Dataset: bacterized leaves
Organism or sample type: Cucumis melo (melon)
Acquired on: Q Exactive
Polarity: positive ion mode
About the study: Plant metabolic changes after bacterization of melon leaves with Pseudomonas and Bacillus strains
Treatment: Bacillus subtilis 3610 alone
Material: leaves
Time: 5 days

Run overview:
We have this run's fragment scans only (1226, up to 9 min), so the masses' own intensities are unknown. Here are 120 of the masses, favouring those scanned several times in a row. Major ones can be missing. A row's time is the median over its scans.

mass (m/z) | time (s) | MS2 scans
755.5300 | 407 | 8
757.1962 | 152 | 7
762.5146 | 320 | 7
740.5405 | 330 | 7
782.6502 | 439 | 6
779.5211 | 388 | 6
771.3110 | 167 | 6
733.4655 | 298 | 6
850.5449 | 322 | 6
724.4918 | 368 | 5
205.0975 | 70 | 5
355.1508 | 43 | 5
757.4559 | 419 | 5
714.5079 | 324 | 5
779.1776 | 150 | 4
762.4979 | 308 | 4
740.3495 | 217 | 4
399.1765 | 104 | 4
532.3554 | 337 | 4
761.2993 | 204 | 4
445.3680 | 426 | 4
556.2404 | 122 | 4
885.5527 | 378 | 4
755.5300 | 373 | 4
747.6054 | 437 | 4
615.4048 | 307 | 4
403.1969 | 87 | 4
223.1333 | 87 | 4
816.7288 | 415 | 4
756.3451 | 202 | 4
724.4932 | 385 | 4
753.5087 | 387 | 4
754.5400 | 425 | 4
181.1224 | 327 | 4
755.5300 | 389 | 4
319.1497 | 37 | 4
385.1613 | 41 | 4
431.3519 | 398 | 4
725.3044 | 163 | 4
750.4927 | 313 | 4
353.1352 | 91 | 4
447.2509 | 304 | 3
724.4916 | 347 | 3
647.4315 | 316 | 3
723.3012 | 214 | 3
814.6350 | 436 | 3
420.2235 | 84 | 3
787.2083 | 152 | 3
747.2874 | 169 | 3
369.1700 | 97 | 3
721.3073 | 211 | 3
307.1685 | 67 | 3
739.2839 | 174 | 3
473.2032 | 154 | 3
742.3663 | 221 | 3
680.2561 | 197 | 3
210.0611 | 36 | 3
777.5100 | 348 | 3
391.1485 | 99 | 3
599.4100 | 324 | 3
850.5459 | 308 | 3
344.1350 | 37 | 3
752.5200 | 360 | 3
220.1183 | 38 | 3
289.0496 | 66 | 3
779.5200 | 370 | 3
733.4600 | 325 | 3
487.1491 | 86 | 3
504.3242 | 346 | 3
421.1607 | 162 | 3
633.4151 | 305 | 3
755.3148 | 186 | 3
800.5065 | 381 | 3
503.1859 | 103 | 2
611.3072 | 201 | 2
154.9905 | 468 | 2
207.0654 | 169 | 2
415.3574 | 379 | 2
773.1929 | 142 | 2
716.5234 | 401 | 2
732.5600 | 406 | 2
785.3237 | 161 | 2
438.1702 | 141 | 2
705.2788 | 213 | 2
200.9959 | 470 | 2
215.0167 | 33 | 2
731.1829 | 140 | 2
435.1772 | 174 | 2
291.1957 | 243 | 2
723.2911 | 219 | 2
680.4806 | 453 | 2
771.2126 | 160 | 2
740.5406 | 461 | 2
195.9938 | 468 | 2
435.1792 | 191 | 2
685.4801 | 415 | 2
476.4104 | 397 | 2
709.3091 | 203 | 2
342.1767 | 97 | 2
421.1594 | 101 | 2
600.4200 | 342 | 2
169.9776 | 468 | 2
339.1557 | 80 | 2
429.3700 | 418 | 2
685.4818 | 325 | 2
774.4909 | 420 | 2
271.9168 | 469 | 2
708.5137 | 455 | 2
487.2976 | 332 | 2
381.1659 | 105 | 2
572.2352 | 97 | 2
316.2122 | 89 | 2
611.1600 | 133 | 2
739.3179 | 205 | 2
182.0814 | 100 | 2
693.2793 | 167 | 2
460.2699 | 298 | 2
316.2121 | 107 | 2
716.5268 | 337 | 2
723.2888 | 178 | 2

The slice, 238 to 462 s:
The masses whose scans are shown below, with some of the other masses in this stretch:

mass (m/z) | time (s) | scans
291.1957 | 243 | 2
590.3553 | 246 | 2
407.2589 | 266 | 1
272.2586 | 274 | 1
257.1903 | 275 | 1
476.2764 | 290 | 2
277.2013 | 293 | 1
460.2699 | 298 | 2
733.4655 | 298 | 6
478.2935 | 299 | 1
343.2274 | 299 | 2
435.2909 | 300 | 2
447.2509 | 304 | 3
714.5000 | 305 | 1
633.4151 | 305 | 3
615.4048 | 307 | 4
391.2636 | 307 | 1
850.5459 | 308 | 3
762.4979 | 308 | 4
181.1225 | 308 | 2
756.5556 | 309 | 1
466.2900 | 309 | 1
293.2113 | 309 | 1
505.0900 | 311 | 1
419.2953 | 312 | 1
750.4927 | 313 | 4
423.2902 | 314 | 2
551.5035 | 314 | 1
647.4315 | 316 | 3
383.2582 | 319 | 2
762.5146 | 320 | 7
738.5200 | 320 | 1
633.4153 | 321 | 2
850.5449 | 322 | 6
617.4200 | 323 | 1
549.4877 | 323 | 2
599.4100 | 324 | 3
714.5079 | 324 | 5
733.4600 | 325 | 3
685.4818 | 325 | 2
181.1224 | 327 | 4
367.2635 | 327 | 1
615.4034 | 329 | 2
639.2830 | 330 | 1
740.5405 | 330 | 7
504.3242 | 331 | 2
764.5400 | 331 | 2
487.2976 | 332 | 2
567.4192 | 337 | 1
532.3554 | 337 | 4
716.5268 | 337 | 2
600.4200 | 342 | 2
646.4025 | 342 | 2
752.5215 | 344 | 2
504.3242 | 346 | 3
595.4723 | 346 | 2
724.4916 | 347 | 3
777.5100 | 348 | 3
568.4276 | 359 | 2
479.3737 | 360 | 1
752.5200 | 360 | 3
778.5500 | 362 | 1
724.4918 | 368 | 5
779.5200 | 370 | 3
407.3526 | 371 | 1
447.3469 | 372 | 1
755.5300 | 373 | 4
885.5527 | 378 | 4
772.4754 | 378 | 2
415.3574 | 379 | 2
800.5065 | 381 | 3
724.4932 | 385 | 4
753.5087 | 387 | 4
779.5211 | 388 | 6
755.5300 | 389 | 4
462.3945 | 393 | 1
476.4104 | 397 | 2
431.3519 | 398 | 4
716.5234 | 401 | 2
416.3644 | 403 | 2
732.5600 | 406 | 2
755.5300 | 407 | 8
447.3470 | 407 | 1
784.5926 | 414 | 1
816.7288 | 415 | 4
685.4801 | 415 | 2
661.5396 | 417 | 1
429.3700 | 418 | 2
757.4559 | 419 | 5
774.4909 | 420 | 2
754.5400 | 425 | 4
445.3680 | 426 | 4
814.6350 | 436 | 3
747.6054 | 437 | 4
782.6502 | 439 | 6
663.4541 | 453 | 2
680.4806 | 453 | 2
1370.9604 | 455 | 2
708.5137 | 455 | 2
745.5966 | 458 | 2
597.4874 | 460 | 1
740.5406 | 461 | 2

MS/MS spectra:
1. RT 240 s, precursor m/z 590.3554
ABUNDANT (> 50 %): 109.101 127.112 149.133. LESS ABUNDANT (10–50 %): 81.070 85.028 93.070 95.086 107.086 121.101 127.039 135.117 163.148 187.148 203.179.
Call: Likely formula C29H48O11 ([M+NH4]+, ion C29H52NO11+).
Annotated peaks: 203.179 C15H23+; 187.148 C14H19+; 163.148 C12H19+; 149.133 C11H17+; 135.117 C10H15+; 127.112 C8H15O+; 127.039 C6H7O3+; 121.101 C9H13+; 109.101 C8H13+; 107.086 C8H11+; 95.086 C7H11+; 93.070 C7H9+; 85.028 C4H5O2+; 81.070 C6H9+

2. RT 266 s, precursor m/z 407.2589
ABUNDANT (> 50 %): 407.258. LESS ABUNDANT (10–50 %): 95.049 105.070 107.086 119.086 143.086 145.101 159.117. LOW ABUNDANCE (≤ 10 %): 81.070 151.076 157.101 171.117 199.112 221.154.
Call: Ion formula probably C27H35O3+.
Annotated peaks: 407.258 C27H35O3+ precursor; 221.154 C14H21O2+; 199.112 C14H15O+; 171.117 C13H15+; 159.117 C12H15+; 157.101 C12H13+; 151.076 C9H11O2+; 145.101 C11H13+; 143.086 C11H11+; 119.086 C9H11+; 107.086 C8H11+; 105.070 C8H9+; 95.049 C6H7O+; 81.070 C6H9+

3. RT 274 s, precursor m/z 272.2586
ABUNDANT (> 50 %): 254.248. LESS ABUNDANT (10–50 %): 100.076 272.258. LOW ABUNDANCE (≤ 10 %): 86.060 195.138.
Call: Likely formula C16H33NO2 ([M+H]+, ion C16H34NO2+).
Possible structures for C16H33NO2 [M+H]+ (probability): 0.11 CCCCCCCCCCCCN1CCOC(O)C1 (in silico); 0.89 something else
Annotated peaks: 272.258 C16H34NO2+ precursor; 254.248 C16H32NO+ loss of H2O; 100.076 C5H10NO+; 86.060 C4H8NO+

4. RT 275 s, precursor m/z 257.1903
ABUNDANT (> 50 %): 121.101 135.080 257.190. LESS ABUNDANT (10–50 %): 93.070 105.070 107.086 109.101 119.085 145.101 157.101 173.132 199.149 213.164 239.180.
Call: Ion formula C18H25O+; adduct and structure open. Class: Prenol lipids.
Annotated peaks: 257.190 C18H25O+ precursor; 239.180 C18H23+ loss of H2O; 213.164 C16H21+ loss of C2H4O; 199.149 C15H19+ loss of C3H6O; 173.132 C13H17+ loss of C5H8O; 157.101 C12H13+; 145.101 C11H13+; 135.080 C9H11O+; 121.101 C9H13+; 119.085 C9H11+; 109.101 C8H13+; 107.086 C8H11+; 105.070 C8H9+; 93.070 C7H9+

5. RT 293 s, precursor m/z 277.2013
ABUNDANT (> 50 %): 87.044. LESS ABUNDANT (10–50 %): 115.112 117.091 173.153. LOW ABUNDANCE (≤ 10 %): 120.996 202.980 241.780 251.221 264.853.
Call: Likely formula C14H28O5 ([M+H]+, ion C14H29O5+).
Annotated peaks: 173.153 C10H21O2+; 117.091 C6H13O2+; 115.112 C7H15O+; 87.044 C4H7O2+

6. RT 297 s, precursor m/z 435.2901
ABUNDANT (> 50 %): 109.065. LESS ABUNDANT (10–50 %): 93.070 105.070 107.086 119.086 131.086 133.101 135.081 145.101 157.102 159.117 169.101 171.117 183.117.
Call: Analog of Drospirenone (CC12CCC(=O)C=C1C1CC1C1C2CCC2(C)C1C1CC1C21CCC(=O)O1); mass difference +68.0626, +C5H8. That gives C29H38O3 ([M+H]+). Treat the relationship as a lead only.
Annotated peaks: 171.117 C13H15+; 169.101 C13H13+; 159.117 C12H15+; 157.102 C12H13+; 145.101 C11H13+; 135.081 C9H11O+; 133.101 C10H13+; 131.086 C10H11+; 119.086 C9H11+; 109.065 C7H9O+; 107.086 C8H11+; 105.070 C8H9+

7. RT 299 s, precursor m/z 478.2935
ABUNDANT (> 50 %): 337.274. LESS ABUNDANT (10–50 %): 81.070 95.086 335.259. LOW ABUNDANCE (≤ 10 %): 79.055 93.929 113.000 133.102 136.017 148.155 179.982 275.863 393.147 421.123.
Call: Fragments are those of a lysophosphatidylethanolamine. Mass fits LPE 18:2, C23H44NO7P, as [M+H]+.
Annotated peaks: 337.274 C21H37O3+; 335.259 C21H35O3+; 133.102 C10H13+; 95.086 C7H11+; 81.070 C6H9+; 79.055 C6H7+

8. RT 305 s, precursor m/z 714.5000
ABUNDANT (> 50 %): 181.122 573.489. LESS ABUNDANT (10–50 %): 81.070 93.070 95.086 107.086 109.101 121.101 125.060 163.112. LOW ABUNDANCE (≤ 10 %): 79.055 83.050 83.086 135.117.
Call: By mass alone: 163.112 C11H15O+, 135.117 C10H15+, 121.101 C9H13+, 109.101 C8H13+, 107.086 C8H11+, 95.086 C7H11+, 93.070 C7H9+, 83.086 C6H11+, 83.050 C5H7O+, 81.070 C6H9+, 79.055 C6H7+. Formula: undetermined. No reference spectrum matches.

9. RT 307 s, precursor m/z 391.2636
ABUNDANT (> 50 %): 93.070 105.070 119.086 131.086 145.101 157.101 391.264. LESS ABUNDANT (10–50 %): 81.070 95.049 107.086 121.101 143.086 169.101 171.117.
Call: Ion formula probably C27H35O2+.
Annotated peaks: 391.264 C27H35O2+ precursor; 171.117 C13H15+; 169.101 C13H13+; 157.101 C12H13+; 145.101 C11H13+; 143.086 C11H11+; 131.086 C10H11+; 121.101 C9H13+; 119.086 C9H11+; 107.086 C8H11+; 105.070 C8H9+; 95.049 C6H7O+; 93.070 C7H9+; 81.070 C6H9+

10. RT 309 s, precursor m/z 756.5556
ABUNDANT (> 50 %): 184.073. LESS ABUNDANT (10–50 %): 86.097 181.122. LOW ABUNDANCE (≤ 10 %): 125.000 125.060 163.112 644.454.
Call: PC 34:3, C42H78NO8P, [M+H]+; phosphatidylcholine by its class-specific fragments.
Annotated peaks: 184.073 C5H15NO4P+; 181.122 C11H17O2+; 163.112 C11H15O+; 125.000 C2H6O4P+; 86.097 C5H12N+

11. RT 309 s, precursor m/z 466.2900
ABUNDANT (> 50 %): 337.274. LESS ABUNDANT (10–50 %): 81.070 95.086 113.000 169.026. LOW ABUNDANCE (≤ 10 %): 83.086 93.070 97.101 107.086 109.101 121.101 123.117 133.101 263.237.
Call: By mass alone: 109.101 C8H13+, 95.086 C7H11+, 83.086 C6H11+, 81.070 C6H9+. Formula: undetermined. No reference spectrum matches.

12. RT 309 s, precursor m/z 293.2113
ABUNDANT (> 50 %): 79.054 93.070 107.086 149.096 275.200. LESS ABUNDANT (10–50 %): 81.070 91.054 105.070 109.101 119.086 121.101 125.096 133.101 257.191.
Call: Ion formula C18H29O3+; adduct and structure open. Class: Fatty Acyls.
Annotated peaks: 275.200 C18H27O2+ loss of H2O; 257.191 C18H25O+ loss of 2 H2O; 149.096 C10H13O+; 133.101 C10H13+; 125.096 C8H13O+; 121.101 C9H13+; 119.086 C9H11+; 109.101 C8H13+; 107.086 C8H11+; 105.070 C8H9+; 93.070 C7H9+; 91.054 C7H7+; 81.070 C6H9+; 79.054 C6H7+

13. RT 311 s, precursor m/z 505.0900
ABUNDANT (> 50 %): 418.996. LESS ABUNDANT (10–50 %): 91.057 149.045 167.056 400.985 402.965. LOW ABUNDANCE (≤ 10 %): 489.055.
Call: Formula: undetermined. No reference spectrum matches.

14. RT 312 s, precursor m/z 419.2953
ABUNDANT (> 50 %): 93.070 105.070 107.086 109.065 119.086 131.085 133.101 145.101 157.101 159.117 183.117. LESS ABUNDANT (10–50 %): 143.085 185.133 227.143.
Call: Ion formula probably C29H39O2+.
Annotated peaks: 227.143 C16H19O+; 185.133 C14H17+; 183.117 C14H15+; 159.117 C12H15+; 157.101 C12H13+; 145.101 C11H13+; 143.085 C11H11+; 133.101 C10H13+; 131.085 C10H11+; 119.086 C9H11+; 109.065 C7H9O+; 107.086 C8H11+; 105.070 C8H9+; 93.070 C7H9+

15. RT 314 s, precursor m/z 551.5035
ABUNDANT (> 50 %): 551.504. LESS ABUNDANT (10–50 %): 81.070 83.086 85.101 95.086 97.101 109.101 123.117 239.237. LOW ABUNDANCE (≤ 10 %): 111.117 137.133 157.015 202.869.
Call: Ion formula C35H67O4+; adduct and structure open. Class: Glycerolipids.
Annotated peaks: 551.504 C35H67O4+ precursor; 239.237 C16H31O+; 137.133 C10H17+; 123.117 C9H15+; 111.117 C8H15+; 109.101 C8H13+; 97.101 C7H13+; 95.086 C7H11+; 85.101 C6H13+; 83.086 C6H11+; 81.070 C6H9+

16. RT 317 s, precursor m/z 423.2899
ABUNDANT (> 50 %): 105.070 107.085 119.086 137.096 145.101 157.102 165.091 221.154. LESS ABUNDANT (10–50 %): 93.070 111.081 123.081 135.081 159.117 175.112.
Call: Ion formula C28H39O3+; adduct and structure open.
Annotated peaks: 221.154 C14H21O2+; 175.112 C12H15O+; 165.091 C10H13O2+; 159.117 C12H15+; 157.102 C12H13+; 145.101 C11H13+; 137.096 C9H13O+; 135.081 C9H11O+; 123.081 C8H11O+; 119.086 C9H11+; 111.081 C7H11O+; 107.085 C8H11+; 105.070 C8H9+; 93.070 C7H9+

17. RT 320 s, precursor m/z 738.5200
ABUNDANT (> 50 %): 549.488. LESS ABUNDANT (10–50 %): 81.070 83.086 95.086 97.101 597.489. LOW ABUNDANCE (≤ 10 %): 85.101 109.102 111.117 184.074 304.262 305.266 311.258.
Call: By mass alone: 109.102 C8H13+, 97.101 C7H13+, 95.086 C7H11+, 85.101 C6H13+, 83.086 C6H11+, 81.070 C6H9+. Formula: undetermined. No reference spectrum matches.

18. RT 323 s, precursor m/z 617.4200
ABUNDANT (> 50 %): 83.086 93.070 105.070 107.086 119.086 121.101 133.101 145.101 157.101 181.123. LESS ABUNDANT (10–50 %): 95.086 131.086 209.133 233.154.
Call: Ion formula probably C40H57O5+. Class: Prenol lipids.
Annotated peaks: 233.154 C15H21O2+; 209.133 C16H17+; 181.123 C11H17O2+; 157.101 C12H13+; 145.101 C11H13+; 133.101 C10H13+; 131.086 C10H11+; 121.101 C9H13+; 119.086 C9H11+; 107.086 C8H11+; 105.070 C8H9+; 95.086 C7H11+; 93.070 C7H9+; 83.086 C6H11+

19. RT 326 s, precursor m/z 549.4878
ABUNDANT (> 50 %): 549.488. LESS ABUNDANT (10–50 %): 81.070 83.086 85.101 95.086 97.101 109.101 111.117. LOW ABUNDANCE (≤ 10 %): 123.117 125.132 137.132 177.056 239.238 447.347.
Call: Ion formula C35H65O4+; adduct and structure open.
Annotated peaks: 549.488 C35H65O4+ precursor; 239.238 C16H31O+; 137.132 C10H17+; 125.132 C9H17+; 123.117 C9H15+; 111.117 C8H15+; 109.101 C8H13+; 97.101 C7H13+; 95.086 C7H11+; 85.101 C6H13+; 83.086 C6H11+; 81.070 C6H9+

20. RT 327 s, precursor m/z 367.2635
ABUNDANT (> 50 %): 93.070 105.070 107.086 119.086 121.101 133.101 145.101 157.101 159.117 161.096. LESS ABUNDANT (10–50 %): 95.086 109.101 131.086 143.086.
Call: Ion formula C25H35O2+; adduct and structure open. Class: Prenol lipids.
Possible structures (probability): 0.19 CC(C=O)=CC=CC=C(C)C=CC=C(C)C=CC1C(C)=CC(O)CC1(C)C as [M+H]+; 0.08 CC(C=O)=CC=CC=C(C)C=CC=C(C)C=CC1(O)C(C)(C)CCCC1(C)O as [M+H-H2O]+; 0.73 something else
Annotated peaks: 161.096 C11H13O+; 159.117 C12H15+; 157.101 C12H13+; 145.101 C11H13+; 143.086 C11H11+; 133.101 C10H13+; 131.086 C10H11+; 121.101 C9H13+; 119.086 C9H11+; 109.101 C8H13+; 107.086 C8H11+; 105.070 C8H9+; 95.086 C7H11+; 93.070 C7H9+

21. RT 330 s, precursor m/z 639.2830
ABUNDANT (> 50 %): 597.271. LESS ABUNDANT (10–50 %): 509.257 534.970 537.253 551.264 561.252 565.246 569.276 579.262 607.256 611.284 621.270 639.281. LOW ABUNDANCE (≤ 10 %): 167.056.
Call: Ion formula C36H39N4O7+; adduct and structure open. Class: Tetrapyrroles and derivatives.
Annotated peaks: 639.281 C36H39N4O7+ precursor; 621.270 C36H37N4O6+ loss of H2O; 607.256 C35H35N4O6+ loss of CH4O; 597.271 C34H37N4O6+ loss of C2H2O; 579.262 C34H35N4O5+ loss of C2H4O2; 569.276 C33H37N4O5+ loss of C3H2O2; 565.246 C33H33N4O5+ loss of C3H6O2; 561.252 C34H33N4O4+ loss of C2H6O3; 551.264 C33H35N4O4+ loss of C3H4O3; 537.253 C34H35NO5+•; 509.257 C31H33N4O3+

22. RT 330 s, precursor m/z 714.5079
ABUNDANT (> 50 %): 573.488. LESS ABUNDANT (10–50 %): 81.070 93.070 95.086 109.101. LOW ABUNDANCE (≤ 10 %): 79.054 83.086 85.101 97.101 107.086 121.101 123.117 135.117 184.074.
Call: Ion formula C39H73NO8P+; adduct and structure open. Class: Glycerophospholipids.
Annotated peaks: 573.488 C37H65O4+; 184.074 C5H15NO4P+; 135.117 C10H15+; 123.117 C9H15+; 121.101 C9H13+; 109.101 C8H13+; 107.086 C8H11+; 97.101 C7H13+; 95.086 C7H11+; 93.070 C7H9+; 85.101 C6H13+; 83.086 C6H11+; 81.070 C6H9+; 79.054 C6H7+

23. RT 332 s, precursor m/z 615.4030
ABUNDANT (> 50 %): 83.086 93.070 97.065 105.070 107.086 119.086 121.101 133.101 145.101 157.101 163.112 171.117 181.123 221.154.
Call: Ion formula probably C40H55O5+.
Annotated peaks: 221.154 C14H21O2+; 181.123 C11H17O2+; 171.117 C13H15+; 163.112 C11H15O+; 157.101 C12H13+; 145.101 C11H13+; 133.101 C10H13+; 121.101 C9H13+; 119.086 C9H11+; 107.086 C8H11+; 105.070 C8H9+; 97.065 C6H9O+; 93.070 C7H9+; 83.086 C6H11+

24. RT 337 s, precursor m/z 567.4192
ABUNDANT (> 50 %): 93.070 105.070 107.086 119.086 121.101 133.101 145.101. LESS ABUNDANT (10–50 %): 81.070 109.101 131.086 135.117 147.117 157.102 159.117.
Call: Ion formula C40H55O2+; adduct and structure open. Class: Prenol lipids.
Annotated peaks: 159.117 C12H15+; 157.102 C12H13+; 147.117 C11H15+; 145.101 C11H13+; 135.117 C10H15+; 133.101 C10H13+; 131.086 C10H11+; 121.101 C9H13+; 119.086 C9H11+; 109.101 C8H13+; 107.086 C8H11+; 105.070 C8H9+; 93.070 C7H9+; 81.070 C6H9+

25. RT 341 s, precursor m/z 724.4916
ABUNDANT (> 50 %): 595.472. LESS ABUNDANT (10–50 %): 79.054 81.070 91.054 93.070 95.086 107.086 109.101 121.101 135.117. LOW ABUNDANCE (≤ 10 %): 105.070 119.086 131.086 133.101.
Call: Ion formula C38H72NNaO8P+; adduct and structure open. Another ion of the same compound would help confirm this.
Annotated peaks: 135.117 C10H15+; 133.101 C10H13+; 131.086 C10H11+; 121.101 C9H13+; 119.086 C9H11+; 109.101 C8H13+; 107.086 C8H11+; 105.070 C8H9+; 95.086 C7H11+; 93.070 C7H9+; 91.054 C7H7+; 81.070 C6H9+; 79.054 C6H7+

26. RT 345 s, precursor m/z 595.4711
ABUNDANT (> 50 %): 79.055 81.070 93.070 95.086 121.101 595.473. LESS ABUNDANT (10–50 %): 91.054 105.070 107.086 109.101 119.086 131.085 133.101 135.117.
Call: Ion formula C39H63O4+; adduct and structure open. Class: Glycerolipids.
Annotated peaks: 595.473 C39H63O4+ precursor; 135.117 C10H15+; 133.101 C10H13+; 131.085 C10H11+; 121.101 C9H13+; 119.086 C9H11+; 109.101 C8H13+; 107.086 C8H11+; 105.070 C8H9+; 95.086 C7H11+; 93.070 C7H9+; 91.054 C7H7+; 81.070 C6H9+; 79.055 C6H7+

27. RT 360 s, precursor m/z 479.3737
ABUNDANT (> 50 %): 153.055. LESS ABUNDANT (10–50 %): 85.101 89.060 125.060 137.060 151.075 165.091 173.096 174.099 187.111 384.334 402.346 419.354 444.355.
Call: Likely formula C29H50O5 ([M+H]+, ion C29H51O5+).
Annotated peaks: 419.354 C27H47O3+ loss of C2H4O2; 187.111 C13H15O+; 173.096 C12H13O+; 165.091 C10H13O2+; 153.055 C8H9O3+; 151.075 C9H11O2+; 137.060 C8H9O2+; 125.060 C7H9O2+; 85.101 C6H13+

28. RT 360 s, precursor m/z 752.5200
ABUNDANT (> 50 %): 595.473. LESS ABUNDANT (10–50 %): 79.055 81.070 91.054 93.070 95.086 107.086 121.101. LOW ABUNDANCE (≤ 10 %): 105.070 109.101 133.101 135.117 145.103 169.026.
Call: [M+NH4]+ of C42H71O8P; a weak lead is CCC=CCC=CCC=CCC=CCCCCC(=O)OC(COC(=O)CCCCCCCC=CCC=CCCCCCC)COP(=O)(O)OCC or something close to it.
Annotated peaks: 169.026 C4H10O5P+; 135.117 C10H15+; 133.101 C10H13+; 121.101 C9H13+; 109.101 C8H13+; 107.086 C8H11+; 105.070 C8H9+; 95.086 C7H11+; 93.070 C7H9+; 91.054 C7H7+; 81.070 C6H9+; 79.055 C6H7+

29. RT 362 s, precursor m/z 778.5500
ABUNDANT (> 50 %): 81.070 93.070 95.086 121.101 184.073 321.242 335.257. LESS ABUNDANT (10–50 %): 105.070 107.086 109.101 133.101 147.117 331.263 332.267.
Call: Precursor ion composition C44H76NO10+; no structure assigned.
Annotated peaks: 335.257 C21H35O3+; 331.263 C22H35O2+; 321.242 C20H33O3+; 147.117 C11H15+; 133.101 C10H13+; 121.101 C9H13+; 109.101 C8H13+; 107.086 C8H11+; 105.070 C8H9+; 95.086 C7H11+; 93.070 C7H9+; 81.070 C6H9+

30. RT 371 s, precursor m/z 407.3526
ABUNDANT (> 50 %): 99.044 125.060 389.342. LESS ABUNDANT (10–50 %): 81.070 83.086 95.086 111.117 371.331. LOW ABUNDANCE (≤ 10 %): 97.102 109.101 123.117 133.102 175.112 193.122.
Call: Ion formula C26H47O3+; adduct and structure open.
Annotated peaks: 389.342 C26H45O2+ loss of H2O; 371.331 C26H43O+ loss of 2 H2O; 193.122 C12H17O2+; 175.112 C12H15O+; 133.102 C10H13+; 125.060 C7H9O2+; 123.117 C9H15+; 111.117 C8H15+; 109.101 C8H13+; 99.044 C5H7O2+; 97.102 C7H13+; 95.086 C7H11+; 83.086 C6H11+; 81.070 C6H9+

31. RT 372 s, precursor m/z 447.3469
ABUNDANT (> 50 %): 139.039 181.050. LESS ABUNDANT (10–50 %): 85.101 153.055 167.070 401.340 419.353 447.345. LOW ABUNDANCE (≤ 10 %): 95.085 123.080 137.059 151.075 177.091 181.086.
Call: Formula only (level 4): ion C28H47O4+; adduct uncertain.
Annotated peaks: 447.345 C28H47O4+ precursor; 419.353 C27H47O3+ loss of CO; 401.340 C27H45O2+ loss of CH2O2; 181.086 C10H13O3+; 181.050 C9H9O4+; 167.070 C9H11O3+; 153.055 C8H9O3+; 151.075 C9H11O2+; 139.039 C7H7O3+; 137.059 C8H9O2+; 95.085 C7H11+; 85.101 C6H13+

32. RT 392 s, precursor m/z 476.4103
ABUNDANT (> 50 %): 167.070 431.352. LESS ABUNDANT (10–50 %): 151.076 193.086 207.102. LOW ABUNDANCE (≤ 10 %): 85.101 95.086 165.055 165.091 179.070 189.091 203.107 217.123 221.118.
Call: Level 4: C30H53NO3 | [M+H]+.
Annotated peaks: 431.352 C28H47O3+ loss of C2H7N; 221.118 C13H17O3+; 217.123 C14H17O2+; 207.102 C12H15O3+; 203.107 C13H15O2+; 193.086 C11H13O3+; 189.091 C12H13O2+; 179.070 C10H11O3+; 167.070 C9H11O3+; 165.091 C10H13O2+; 165.055 C9H9O3+; 151.076 C9H11O2+; 95.086 C7H11+; 85.101 C6H13+

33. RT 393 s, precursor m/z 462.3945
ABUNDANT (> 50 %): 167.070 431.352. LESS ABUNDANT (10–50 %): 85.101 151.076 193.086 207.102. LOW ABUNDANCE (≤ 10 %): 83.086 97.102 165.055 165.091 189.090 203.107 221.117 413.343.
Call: Ion formula probably C29H52NO3+. Another ion of the same compound would help confirm this.
Annotated peaks: 431.352 C28H47O3+ loss of CH5N; 413.343 C28H45O2+; 221.117 C13H17O3+; 207.102 C12H15O3+; 203.107 C13H15O2+; 193.086 C11H13O3+; 189.090 C12H13O2+; 167.070 C9H11O3+; 165.091 C10H13O2+; 165.055 C9H9O3+; 151.076 C9H11O2+; 97.102 C7H13+; 85.101 C6H13+; 83.086 C6H11+

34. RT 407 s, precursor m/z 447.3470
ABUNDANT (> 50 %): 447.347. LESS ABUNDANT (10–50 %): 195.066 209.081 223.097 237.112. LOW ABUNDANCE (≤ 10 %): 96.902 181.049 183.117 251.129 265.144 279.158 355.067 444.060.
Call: Formula candidates: C28H47O4+ 0.88. Under C28H47O4+: fragments: 265.144 C15H21O4+, 251.129 C14H19O4+, 237.112 C13H17O4+, 223.097 C12H15O4+, 209.081 C11H13O4+, 195.066 C10H11O4+, 183.117 C14H15+, 181.049 C9H9O4+. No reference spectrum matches.

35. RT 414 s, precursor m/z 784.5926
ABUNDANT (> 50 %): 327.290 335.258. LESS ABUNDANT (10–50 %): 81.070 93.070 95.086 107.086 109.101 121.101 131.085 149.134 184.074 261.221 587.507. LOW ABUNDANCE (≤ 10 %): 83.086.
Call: Level 4: C44H82NO10+.
Annotated peaks: 335.258 C21H35O3+; 327.290 C20H39O3+; 261.221 C18H29O+; 149.134 C11H17+; 131.085 C10H11+; 121.101 C9H13+; 109.101 C8H13+; 107.086 C8H11+; 95.086 C7H11+; 93.070 C7H9+; 83.086 C6H11+; 81.070 C6H9+

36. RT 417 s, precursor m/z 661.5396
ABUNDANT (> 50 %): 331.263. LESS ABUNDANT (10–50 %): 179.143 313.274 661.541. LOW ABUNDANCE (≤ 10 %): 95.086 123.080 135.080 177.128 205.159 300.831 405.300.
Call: Formula candidates: C41H73O6+ 0.54. If right, neutral C41H72O6, [M+H]+. Under C41H73O6+: fragments: 405.300 C25H41O4+, 331.263 C22H35O2+, 313.274 C19H37O3+, 179.143 C12H19O+, 95.086 C7H11+. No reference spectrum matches.

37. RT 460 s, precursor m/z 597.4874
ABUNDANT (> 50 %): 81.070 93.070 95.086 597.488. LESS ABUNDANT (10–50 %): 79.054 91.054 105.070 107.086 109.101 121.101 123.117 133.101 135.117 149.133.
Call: Ion formula probably C39H65O4+.
Annotated peaks: 597.488 C39H65O4+ precursor; 149.133 C11H17+; 135.117 C10H15+; 133.101 C10H13+; 123.117 C9H15+; 121.101 C9H13+; 109.101 C8H13+; 107.086 C8H11+; 105.070 C8H9+; 95.086 C7H11+; 93.070 C7H9+; 91.054 C7H7+; 81.070 C6H9+; 79.054 C6H7+

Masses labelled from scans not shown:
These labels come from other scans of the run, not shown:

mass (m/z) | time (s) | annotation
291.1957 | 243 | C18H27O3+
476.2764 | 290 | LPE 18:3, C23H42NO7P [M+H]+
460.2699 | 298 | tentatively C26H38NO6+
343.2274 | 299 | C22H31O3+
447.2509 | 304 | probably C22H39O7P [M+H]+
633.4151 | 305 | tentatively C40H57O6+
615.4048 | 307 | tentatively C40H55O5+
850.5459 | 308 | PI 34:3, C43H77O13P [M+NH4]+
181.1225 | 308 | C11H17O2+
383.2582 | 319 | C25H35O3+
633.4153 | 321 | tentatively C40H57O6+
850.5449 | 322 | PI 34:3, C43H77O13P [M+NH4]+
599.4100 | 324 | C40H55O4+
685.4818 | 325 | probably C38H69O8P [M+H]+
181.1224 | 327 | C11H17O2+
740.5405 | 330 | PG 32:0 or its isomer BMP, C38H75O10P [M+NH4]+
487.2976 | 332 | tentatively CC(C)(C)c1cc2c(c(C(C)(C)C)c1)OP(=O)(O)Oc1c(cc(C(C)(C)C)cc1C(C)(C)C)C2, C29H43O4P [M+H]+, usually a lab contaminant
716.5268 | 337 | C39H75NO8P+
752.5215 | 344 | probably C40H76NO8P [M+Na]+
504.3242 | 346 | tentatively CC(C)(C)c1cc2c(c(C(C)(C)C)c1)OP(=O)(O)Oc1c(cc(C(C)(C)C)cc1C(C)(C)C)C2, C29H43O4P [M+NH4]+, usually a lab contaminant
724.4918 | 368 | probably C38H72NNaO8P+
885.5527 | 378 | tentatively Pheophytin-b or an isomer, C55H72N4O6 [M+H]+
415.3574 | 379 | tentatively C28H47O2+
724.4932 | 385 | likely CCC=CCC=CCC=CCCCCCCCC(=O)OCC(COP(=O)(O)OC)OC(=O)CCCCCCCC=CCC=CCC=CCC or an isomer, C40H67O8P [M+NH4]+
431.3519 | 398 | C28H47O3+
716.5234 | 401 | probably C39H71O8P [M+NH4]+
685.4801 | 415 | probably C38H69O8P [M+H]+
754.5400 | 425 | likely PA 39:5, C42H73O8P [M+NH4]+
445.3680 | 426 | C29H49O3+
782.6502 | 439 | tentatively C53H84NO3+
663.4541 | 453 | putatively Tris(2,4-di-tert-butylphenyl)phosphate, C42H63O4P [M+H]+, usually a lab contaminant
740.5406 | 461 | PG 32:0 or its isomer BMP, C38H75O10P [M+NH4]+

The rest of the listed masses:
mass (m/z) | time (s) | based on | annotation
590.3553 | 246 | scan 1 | probably C29H48O11 [M+NH4]+
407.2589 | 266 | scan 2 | tentatively C27H35O3+
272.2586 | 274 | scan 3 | probably C16H33NO2 [M+H]+
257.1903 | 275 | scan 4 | C18H25O+
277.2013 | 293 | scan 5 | probably C14H28O5 [M+H]+
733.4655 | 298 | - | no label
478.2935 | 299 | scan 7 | LPE 18:2, C23H44NO7P [M+H]+
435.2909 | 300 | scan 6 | probably C29H38O3 [M+H]+
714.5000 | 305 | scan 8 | no label
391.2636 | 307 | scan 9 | tentatively C27H35O2+
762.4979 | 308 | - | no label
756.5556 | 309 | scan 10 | PC 34:3, C42H78NO8P [M+H]+
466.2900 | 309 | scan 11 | no label
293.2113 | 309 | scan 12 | C18H29O3+
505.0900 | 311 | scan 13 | no label
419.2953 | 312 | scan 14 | tentatively C29H39O2+
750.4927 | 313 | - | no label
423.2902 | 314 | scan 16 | C28H39O3+
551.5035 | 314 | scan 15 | C35H67O4+
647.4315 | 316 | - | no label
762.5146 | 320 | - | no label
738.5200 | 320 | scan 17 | no label
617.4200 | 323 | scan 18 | tentatively C40H57O5+
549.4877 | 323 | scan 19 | C35H65O4+
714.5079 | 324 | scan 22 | C39H73NO8P+
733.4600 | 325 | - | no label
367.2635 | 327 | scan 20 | C25H35O2+
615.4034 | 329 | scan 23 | tentatively C40H55O5+
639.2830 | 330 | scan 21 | C36H39N4O7+
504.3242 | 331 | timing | probably [M+NH4]+ of the molecule that gives 487.2976 (C29H43O4P), usually a lab contaminant
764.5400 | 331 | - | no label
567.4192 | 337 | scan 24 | C40H55O2+
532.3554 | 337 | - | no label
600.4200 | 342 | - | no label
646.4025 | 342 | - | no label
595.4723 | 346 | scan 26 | C39H63O4+
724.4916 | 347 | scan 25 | probably C38H72NNaO8P+
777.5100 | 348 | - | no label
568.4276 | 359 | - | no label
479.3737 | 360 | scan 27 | probably C29H50O5 [M+H]+
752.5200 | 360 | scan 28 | tentatively CCC=CCC=CCC=CCC=CCCCCC(=O)OC(COC(=O)CCCCCCCC=CCC=CCCCCCC)COP(=O)(O)OCC or an isomer, C42H71O8P [M+NH4]+
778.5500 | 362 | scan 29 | C44H76NO10+
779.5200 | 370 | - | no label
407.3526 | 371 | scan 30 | C26H47O3+
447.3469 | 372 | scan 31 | C28H47O4+
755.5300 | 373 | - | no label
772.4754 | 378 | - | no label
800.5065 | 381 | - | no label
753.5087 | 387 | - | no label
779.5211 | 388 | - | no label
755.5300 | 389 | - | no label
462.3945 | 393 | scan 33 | tentatively C29H52NO3+
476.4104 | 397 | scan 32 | probably C30H53NO3 [M+H]+
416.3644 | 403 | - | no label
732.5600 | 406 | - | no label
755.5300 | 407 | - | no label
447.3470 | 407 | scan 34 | no label
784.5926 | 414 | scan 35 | C44H82NO10+
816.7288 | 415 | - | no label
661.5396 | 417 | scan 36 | no label
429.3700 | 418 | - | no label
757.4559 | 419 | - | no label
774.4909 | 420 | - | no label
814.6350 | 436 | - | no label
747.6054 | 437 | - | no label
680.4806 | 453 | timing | probably [M+NH4]+ of the molecule that gives 663.4541 (putatively Tris(2,4-di-tert-butylphenyl)phosphate), usually a lab contaminant
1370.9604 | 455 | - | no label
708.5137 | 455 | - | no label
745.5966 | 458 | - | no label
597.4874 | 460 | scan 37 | tentatively C39H65O4+

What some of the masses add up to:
- At 332 s, 2 masses probably come from one molecule, tentatively CC(C)(C)c1cc2c(c(C(C)(C)C)c1)OP(=O)(O)Oc1c(cc(C(C)(C)C)cc1C(C)(C)C)C2 (C29H43O4P), usually a lab contaminant: 487.2976 [M+H]+ and 504.3242 [M+NH4]+.
- At 453 s, 2 masses probably come from one molecule, putatively Tris(2,4-di-tert-butylphenyl)phosphate (C42H63O4P), usually a lab contaminant: 663.4541 [M+H]+ and 680.4806 [M+NH4]+.